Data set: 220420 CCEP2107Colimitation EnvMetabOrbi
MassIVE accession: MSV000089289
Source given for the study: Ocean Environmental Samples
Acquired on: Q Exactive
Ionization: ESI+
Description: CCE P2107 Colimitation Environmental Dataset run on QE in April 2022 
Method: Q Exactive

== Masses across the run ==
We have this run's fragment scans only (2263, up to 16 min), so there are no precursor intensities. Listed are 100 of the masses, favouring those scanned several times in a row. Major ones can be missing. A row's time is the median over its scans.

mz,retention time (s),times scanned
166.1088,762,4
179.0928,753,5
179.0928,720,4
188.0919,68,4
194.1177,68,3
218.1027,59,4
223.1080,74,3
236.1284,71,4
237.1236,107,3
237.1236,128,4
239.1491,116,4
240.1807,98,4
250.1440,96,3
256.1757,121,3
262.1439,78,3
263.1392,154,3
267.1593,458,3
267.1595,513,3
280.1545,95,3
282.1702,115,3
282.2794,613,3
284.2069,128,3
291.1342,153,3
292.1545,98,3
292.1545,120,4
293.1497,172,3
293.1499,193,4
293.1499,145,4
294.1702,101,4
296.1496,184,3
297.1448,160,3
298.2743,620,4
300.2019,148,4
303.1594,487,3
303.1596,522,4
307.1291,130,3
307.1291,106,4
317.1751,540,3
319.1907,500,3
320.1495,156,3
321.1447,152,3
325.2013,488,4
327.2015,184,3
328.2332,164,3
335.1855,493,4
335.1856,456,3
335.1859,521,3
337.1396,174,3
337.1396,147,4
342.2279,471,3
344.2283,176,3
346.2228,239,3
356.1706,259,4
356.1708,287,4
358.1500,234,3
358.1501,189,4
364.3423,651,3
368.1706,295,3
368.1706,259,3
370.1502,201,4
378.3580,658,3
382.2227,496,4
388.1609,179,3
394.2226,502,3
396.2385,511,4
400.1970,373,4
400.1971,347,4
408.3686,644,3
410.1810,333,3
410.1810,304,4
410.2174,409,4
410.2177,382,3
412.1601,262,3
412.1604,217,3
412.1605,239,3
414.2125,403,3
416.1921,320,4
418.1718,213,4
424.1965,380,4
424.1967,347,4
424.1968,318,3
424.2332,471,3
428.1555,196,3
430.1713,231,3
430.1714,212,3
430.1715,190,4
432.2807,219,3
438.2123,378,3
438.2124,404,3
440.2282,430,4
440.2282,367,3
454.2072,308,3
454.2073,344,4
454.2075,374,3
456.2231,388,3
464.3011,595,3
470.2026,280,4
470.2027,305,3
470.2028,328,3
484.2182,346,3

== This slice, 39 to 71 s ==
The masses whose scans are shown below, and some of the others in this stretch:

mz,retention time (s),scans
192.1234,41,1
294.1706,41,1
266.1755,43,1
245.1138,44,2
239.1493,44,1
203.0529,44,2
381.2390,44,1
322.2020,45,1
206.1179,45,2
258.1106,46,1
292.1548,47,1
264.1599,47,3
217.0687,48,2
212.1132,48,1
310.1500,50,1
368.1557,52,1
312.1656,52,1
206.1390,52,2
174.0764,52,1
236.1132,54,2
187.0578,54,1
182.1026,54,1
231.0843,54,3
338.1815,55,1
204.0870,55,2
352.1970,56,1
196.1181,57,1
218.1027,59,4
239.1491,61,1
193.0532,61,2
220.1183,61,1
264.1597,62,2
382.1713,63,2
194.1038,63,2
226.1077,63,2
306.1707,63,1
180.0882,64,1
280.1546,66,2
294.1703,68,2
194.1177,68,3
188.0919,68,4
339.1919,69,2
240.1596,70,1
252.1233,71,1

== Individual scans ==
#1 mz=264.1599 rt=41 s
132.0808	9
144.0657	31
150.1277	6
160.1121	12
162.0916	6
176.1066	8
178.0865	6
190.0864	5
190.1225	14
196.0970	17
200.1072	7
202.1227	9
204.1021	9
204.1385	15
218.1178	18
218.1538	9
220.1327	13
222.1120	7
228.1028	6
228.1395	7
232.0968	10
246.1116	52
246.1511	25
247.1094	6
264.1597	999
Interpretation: Ion formula C15H22NO3+; adduct and structure open. Confidence 0.95.
Peaks:
132.0808 C9H10N+
144.0657 C6H10NO3+
150.1277 C10H16N+
160.1121 C11H14N+
162.0916 C10H12NO+
176.1066 C11H14NO+ loss of C4H8O2
178.0865 C10H12NO2+ loss of C5H10O
190.0864 C11H12NO2+ loss of C4H10O
190.1225 C12H16NO+ loss of C3H6O2
196.0970 C10H14NO3+ loss of C5H8
200.1072 C13H14NO+
202.1227 C13H16NO+ loss of C2H6O2
204.1021 C12H14NO2+ loss of C3H8O
204.1385 C13H18NO+ loss of C2H4O2
218.1178 C13H16NO2+ loss of C2H6O
218.1538 C14H20NO+ loss of CH2O2
220.1327 C13H18NO2+ loss of C2H4O
222.1120 C12H16NO3+ loss of C3H6
228.1395 C15H18NO+ loss of 2 H2O
264.1597 precursor

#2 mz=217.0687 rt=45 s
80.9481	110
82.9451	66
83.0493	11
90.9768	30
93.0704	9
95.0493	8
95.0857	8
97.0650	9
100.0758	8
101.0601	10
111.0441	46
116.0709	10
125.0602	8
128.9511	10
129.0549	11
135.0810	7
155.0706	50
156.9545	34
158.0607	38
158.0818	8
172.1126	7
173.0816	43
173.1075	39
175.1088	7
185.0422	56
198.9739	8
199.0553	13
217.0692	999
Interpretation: Best ion formula, uncertain: C7H14NaO6+. This scan alone may not settle the call.

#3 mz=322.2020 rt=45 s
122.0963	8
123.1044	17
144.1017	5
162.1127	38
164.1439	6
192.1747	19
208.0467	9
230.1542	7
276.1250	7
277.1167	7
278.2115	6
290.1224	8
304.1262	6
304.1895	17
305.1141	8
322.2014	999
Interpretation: Ion C18H28NO4+, likely [M+H]+ of C18H27NO4; structure open. This scan alone may not settle the call. Confidence 0.70.
Peaks:
122.0963 C8H12N+
144.1017 C7H14NO2+
162.1127 C7H16NO3+
164.1439 C11H18N+
192.1747 C13H22N+
230.1542 C15H20NO+ loss of C3H8O3
278.2115 C17H28NO2+ loss of CO2
322.2014 precursor

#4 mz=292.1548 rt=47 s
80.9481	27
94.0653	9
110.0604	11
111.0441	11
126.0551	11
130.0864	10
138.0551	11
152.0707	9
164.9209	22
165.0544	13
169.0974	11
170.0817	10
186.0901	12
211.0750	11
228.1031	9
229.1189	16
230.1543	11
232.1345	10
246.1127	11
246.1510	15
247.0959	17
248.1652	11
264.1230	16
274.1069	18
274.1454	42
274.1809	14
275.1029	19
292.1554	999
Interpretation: Ion formula C16H22NO4+; adduct and structure open. Confidence 0.95.
Peaks:
94.0653 C6H8N+
110.0604 C6H8NO+
111.0441 C6H7O2+
126.0551 C6H8NO2+
130.0864 C6H12NO2+
138.0551 C7H8NO2+
152.0707 C8H10NO2+
165.0544 C9H9O3+
170.0817 C8H12NO3+
211.0750 C14H11O2+
228.1031 C14H14NO2+
230.1543 C15H20NO+ loss of CH2O3
232.1345 C14H18NO2+ loss of C2H4O2
246.1127 C14H16NO3+ loss of C2H6O
247.0959 C14H15O4+ loss of C2H7N
248.1652 C15H22NO2+ loss of CO2
264.1230 C14H18NO4+ loss of C2H4
292.1554 precursor

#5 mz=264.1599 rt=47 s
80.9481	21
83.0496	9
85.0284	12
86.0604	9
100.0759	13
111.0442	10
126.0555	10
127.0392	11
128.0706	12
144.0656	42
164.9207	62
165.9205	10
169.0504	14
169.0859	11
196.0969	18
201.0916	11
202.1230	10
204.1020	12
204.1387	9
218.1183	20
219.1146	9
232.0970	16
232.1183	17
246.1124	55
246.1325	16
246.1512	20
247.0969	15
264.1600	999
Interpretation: Best ion formula, uncertain: C15H22NO3+. Confidence 0.88.
Peaks:
83.0496 C5H7O+
85.0284 C4H5O2+
86.0604 C4H8NO+
100.0759 C5H10NO+
111.0442 C6H7O2+
126.0555 C6H8NO2+
127.0392 C6H7O3+
128.0706 C6H10NO2+
144.0656 C6H10NO3+
169.0859 C9H13O3+ loss of C6H9N
196.0969 C10H14NO3+ loss of C5H8
201.0916 C13H13O2+
202.1230 C13H16NO+ loss of C2H6O2
204.1020 C12H14NO2+ loss of C3H8O
204.1387 C13H18NO+ loss of C2H4O2
218.1183 C13H16NO2+ loss of C2H6O
264.1600 precursor

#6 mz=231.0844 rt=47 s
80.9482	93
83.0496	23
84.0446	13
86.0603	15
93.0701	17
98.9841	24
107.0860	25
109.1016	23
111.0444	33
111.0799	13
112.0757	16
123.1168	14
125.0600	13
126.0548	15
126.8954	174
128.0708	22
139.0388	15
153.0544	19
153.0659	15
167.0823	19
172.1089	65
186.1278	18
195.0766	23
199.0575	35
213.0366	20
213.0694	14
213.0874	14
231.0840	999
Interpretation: Best ion formula, uncertain: C8H16NaO6+. This scan alone may not settle the call.

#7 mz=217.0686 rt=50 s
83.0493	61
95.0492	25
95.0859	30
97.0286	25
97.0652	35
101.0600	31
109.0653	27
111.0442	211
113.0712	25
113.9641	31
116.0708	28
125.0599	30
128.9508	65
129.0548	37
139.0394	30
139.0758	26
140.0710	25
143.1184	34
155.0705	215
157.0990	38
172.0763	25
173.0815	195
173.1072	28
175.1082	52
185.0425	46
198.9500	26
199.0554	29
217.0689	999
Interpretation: Precursor loses CH4O to 185.0425. By mass alone: 140.0710 C7H10NO2+, 113.0712 C5H9N2O+, 101.0600 C5H9O2+. Formula: undetermined. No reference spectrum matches.

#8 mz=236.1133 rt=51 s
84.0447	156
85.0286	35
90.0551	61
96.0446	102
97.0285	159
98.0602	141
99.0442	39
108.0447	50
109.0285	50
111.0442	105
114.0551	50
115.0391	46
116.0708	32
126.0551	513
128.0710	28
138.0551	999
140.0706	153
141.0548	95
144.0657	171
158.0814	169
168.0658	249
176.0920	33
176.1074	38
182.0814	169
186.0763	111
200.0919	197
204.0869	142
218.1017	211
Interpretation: [M+H]+ of C9H17NO6; probably Methyl 2-acetamido-2-deoxy-glucopyranoside, COC1OC(CO)C(O)C(O)C1NC(C)=O or a near isomer. Confidence 0.77. Class: Organooxygen compounds.
Peaks:
84.0447 C4H6NO+
90.0551 C3H8NO2+
96.0446 C5H6NO+
97.0285 C5H5O2+
98.0602 C5H8NO+
108.0447 C6H6NO+
109.0285 C6H5O2+
111.0442 C6H7O2+
114.0551 C5H8NO2+
115.0391 C5H7O3+
126.0551 C6H8NO2+
138.0551 C7H8NO2+
140.0706 C7H10NO2+
141.0548 C7H9O3+
144.0657 C6H10NO3+ loss of C3H8O3
158.0814 C7H12NO3+ loss of C2H6O3
168.0658 C8H10NO3+
182.0814 C9H12NO3+ loss of 3 H2O
186.0763 C8H12NO4+
200.0919 C9H14NO4+ loss of 2 H2O
204.0869 C8H14NO5+ loss of CH4O
218.1017 C9H16NO5+ loss of H2O

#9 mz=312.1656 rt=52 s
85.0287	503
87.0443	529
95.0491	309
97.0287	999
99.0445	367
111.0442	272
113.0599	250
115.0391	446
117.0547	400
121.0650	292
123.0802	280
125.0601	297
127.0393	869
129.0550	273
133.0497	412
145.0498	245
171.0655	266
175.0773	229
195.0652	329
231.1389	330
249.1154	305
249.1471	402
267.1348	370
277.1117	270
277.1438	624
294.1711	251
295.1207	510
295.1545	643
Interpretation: Best ion formula, uncertain: C12H26NO8+. Another ion of the same compound would help confirm this. Confidence 0.55.
Peaks:
85.0287 C4H5O2+
87.0443 C4H7O2+
95.0491 C6H7O+
97.0287 C5H5O2+
99.0445 C5H7O2+
111.0442 C6H7O2+
113.0599 C6H9O2+
115.0391 C5H7O3+
117.0547 C5H9O3+
121.0650 C8H9O+
123.0802 C8H11O+
125.0601 C7H9O2+
127.0393 C6H7O3+
129.0550 C6H9O3+
133.0497 C5H9O4+
145.0498 C6H9O4+
171.0655 C8H11O4+
195.0652 C10H11O4+

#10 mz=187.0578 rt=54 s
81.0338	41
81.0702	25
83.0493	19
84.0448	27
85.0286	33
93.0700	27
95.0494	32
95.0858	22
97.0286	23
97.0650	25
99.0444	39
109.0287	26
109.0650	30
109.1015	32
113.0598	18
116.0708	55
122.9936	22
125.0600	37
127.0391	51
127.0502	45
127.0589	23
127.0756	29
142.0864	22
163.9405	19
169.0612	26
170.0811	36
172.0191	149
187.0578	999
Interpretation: Ion C6H12NaO5+, likely [M+Na]+ of C6H12O5; structure open.

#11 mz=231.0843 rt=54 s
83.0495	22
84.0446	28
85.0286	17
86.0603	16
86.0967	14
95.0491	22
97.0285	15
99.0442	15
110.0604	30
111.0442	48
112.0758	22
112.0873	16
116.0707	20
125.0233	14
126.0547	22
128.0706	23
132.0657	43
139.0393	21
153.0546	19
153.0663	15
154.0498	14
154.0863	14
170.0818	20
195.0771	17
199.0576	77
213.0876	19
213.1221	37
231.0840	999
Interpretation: Precursor loses CH4O to 199.0576. By mass alone: 154.0863 C8H12NO2+, 154.0498 C7H8NO3+, 153.0663 C7H9N2O2+, 128.0706 C6H10NO2+, 125.0233 C6H5O3+, 112.0873 C5H10N3+, 112.0758 C6H10NO+, 110.0604 C6H8NO+, 95.0491 C6H7O+, 86.0603 C4H8NO+, 84.0446 C4H6NO+. Commonly read as 84.0446 (glutamate or glutamine fragment), though other structures fit. Formula: undetermined. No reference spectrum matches.

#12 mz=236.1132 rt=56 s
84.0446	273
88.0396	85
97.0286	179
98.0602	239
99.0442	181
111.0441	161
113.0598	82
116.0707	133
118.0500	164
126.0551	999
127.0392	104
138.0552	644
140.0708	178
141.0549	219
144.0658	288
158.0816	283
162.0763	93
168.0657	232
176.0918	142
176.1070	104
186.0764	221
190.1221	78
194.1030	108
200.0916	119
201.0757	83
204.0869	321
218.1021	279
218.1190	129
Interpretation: [M+H]+ of C9H17NO6; probably Methyl 2-acetamido-2-deoxy-glucopyranoside, COC1OC(CO)C(O)C(O)C1NC(C)=O or a near isomer. Confidence 0.75. Class: Organooxygen compounds.
Peaks:
84.0446 C4H6NO+
88.0396 C3H6NO2+
97.0286 C5H5O2+
98.0602 C5H8NO+
99.0442 C5H7O2+
111.0441 C6H7O2+
113.0598 C6H9O2+
116.0707 C5H10NO2+
118.0500 C4H8NO3+
126.0551 C6H8NO2+
127.0392 C6H7O3+
138.0552 C7H8NO2+
140.0708 C7H10NO2+
141.0549 C7H9O3+
144.0658 C6H10NO3+ loss of C3H8O3
158.0816 C7H12NO3+ loss of C2H6O3
162.0763 C6H12NO4+ loss of C3H6O2
168.0657 C8H10NO3+
176.0918 C7H14NO4+ loss of C2H4O2
186.0764 C8H12NO4+
194.1030 C7H16NO5+ loss of C2H2O
200.0916 C9H14NO4+ loss of 2 H2O
201.0757 C9H13O5+ loss of H2O + NH3
204.0869 C8H14NO5+ loss of CH4O
218.1021 C9H16NO5+ loss of H2O

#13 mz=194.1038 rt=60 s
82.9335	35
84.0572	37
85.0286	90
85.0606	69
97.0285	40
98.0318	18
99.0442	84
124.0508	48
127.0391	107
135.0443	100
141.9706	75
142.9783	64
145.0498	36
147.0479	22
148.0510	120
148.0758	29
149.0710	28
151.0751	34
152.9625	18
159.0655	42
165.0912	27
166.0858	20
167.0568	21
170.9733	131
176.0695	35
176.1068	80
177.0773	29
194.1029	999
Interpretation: Precursor loses NH3 to 177.0773. By mass alone: 124.0508 C5H6N3O+. Formula: undetermined. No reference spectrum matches.

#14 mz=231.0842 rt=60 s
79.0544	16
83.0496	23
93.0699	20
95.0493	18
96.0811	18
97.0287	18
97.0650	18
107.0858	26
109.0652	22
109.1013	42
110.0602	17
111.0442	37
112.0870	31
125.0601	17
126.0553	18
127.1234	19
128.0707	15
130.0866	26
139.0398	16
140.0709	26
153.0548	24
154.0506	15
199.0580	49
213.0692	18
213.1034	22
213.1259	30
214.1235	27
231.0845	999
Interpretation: Precursor loses CH4O to 199.0580. By mass alone: 154.0506 C7H8NO3+, 140.0709 C7H10NO2+, 128.0707 C6H10NO2+, 126.0553 C6H8NO2+, 112.0870 C5H10N3+, 110.0602 C6H8NO+, 107.0858 C8H11+, 96.0811 C6H10N+, 95.0493 C6H7O+, 93.0699 C7H9+, 79.0544 C6H7+. Formula: undetermined. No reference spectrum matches.

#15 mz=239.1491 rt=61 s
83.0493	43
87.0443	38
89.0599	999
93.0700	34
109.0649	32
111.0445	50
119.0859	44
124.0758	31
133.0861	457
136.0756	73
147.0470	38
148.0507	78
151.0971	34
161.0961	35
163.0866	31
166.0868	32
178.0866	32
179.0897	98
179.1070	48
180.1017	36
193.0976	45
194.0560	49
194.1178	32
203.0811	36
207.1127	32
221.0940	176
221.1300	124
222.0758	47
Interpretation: By mass alone: 136.0756 C8H10NO+, 133.0861 C6H13O3+, 89.0599 C4H9O2+. Commonly read as 133.0861 (polyethylene glycol unit), 89.0599 (polyethylene glycol unit), though other structures fit. Candidate ion formulas, none certain: C10H23O6+, score 0.43. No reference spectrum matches.

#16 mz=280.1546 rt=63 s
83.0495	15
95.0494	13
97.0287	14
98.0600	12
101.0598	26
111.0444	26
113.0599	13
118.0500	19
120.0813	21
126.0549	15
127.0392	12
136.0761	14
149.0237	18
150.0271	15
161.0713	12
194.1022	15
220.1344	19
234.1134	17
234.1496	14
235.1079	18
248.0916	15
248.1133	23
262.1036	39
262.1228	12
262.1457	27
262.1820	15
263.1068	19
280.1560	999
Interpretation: Best ion formula, uncertain: C15H22NO4+. Confidence 0.77.
Peaks:
83.0495 C5H7O+
95.0494 C6H7O+
97.0287 C5H5O2+
98.0600 C5H8NO+
101.0598 C5H9O2+
111.0444 C6H7O2+
113.0599 C6H9O2+
118.0500 C4H8NO3+
120.0813 C8H10N+
126.0549 C6H8NO2+
127.0392 C6H7O3+
136.0761 C8H10NO+
149.0237 C8H5O3+
220.1344 C13H18NO2+ loss of C2H4O2
234.1134 C13H16NO3+ loss of C2H6O
234.1496 C14H20NO2+ loss of CH2O2
280.1560 precursor

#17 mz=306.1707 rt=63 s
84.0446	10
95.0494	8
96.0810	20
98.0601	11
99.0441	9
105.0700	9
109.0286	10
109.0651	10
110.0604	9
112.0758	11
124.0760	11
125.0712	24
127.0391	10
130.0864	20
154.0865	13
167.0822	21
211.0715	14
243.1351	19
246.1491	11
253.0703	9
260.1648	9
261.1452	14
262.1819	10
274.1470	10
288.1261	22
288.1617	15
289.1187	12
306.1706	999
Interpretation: Best ion formula, uncertain: C17H24NO4+. This scan alone may not settle the call. Confidence 0.80.
Peaks:
84.0446 C4H6NO+
95.0494 C6H7O+
96.0810 C6H10N+
98.0601 C5H8NO+
99.0441 C5H7O2+
105.0700 C8H9+
109.0286 C6H5O2+
109.0651 C7H9O+
110.0604 C6H8NO+
112.0758 C6H10NO+
124.0760 C7H10NO+
127.0391 C6H7O3+
130.0864 C6H12NO2+
154.0865 C8H12NO2+
246.1491 C15H20NO2+ loss of C2H4O2
260.1648 C16H22NO2+ loss of CH2O2
306.1706 precursor

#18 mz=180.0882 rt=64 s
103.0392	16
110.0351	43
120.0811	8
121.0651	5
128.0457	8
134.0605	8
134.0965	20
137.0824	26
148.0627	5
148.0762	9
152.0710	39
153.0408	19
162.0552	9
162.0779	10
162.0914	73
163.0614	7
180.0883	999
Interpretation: Ion C7H10N5O+, likely [M+H]+ of C7H9N5O; structure open.

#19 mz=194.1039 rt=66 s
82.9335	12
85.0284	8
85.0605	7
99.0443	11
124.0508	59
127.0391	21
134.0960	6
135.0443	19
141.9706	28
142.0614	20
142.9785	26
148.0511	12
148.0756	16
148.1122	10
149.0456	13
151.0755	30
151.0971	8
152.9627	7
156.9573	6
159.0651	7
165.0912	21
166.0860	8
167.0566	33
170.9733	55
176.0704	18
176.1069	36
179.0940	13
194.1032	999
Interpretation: Ion C8H12N5O+, likely [M+H]+ of C8H11N5O; structure open.

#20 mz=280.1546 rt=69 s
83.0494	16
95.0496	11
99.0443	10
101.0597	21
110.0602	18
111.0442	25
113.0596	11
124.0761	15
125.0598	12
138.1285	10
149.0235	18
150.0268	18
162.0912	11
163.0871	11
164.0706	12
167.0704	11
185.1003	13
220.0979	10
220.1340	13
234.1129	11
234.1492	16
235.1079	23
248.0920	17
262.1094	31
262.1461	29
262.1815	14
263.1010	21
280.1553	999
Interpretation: Best ion formula, uncertain: C15H22NO4+. Confidence 0.85.
Peaks:
83.0494 C5H7O+
95.0496 C6H7O+
99.0443 C5H7O2+
101.0597 C5H9O2+
110.0602 C6H8NO+
111.0442 C6H7O2+
113.0596 C6H9O2+
124.0761 C7H10NO+
125.0598 C7H9O2+
138.1285 C9H16N+
149.0235 C8H5O3+
162.0912 C10H12NO+
164.0706 C9H10NO2+
167.0704 C9H11O3+
220.0979 C12H14NO3+ loss of C3H8O
220.1340 C13H18NO2+ loss of C2H4O2
234.1129 C13H16NO3+ loss of C2H6O
234.1492 C14H20NO2+ loss of CH2O2
280.1553 precursor

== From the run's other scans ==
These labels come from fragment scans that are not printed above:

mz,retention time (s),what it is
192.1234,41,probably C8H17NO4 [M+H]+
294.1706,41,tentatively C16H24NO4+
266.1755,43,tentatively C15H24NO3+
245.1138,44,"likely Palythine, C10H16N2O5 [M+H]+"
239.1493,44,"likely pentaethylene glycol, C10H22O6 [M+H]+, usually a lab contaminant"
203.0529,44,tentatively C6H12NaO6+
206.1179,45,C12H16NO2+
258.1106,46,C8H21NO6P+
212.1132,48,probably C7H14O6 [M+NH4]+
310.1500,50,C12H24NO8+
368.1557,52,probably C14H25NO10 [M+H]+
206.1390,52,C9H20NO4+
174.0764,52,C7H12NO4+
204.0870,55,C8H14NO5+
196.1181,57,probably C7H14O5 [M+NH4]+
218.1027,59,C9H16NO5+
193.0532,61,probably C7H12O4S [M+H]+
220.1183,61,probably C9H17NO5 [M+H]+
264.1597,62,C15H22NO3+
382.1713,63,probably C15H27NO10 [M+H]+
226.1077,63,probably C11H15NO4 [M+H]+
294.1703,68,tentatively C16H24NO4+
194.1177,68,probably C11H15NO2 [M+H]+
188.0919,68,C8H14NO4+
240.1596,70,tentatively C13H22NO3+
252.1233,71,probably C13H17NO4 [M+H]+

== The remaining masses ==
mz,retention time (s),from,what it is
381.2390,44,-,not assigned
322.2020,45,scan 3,probably C18H27NO4 [M+H]+
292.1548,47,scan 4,C16H22NO4+
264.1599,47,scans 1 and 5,C15H22NO3+
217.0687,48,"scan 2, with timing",probably [M+Na]+ of the molecule that gives 212.1132 (C7H14O6)
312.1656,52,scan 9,tentatively C12H26NO8+
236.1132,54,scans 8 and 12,"likely Methyl 2-acetamido-2-deoxy-glucopyranoside or an isomer, C9H17NO6 [M+H]+"
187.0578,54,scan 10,probably C6H12O5 [M+Na]+
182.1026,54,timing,probably [M+NH4]+ of the molecule that gives 187.0578 (C6H12O5)
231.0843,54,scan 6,tentatively C8H16NaO6+
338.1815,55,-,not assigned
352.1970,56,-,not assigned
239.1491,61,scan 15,not assigned
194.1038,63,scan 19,probably C8H11N5O [M+H]+
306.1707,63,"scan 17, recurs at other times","tentatively C17H24NO4+ (perhaps background, or a peak's tail)"
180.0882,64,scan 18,probably C7H9N5O [M+H]+
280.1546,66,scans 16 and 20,tentatively C15H22NO4+
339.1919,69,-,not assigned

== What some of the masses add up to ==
- At 48 s, 2 masses probably come from one molecule, C7H14O6: 212.1132 [M+NH4]+ and 217.0687 [M+Na]+.
- At 54 s, 2 masses probably come from one molecule, C6H12O5: 187.0578 [M+Na]+ and 182.1026 [M+NH4]+.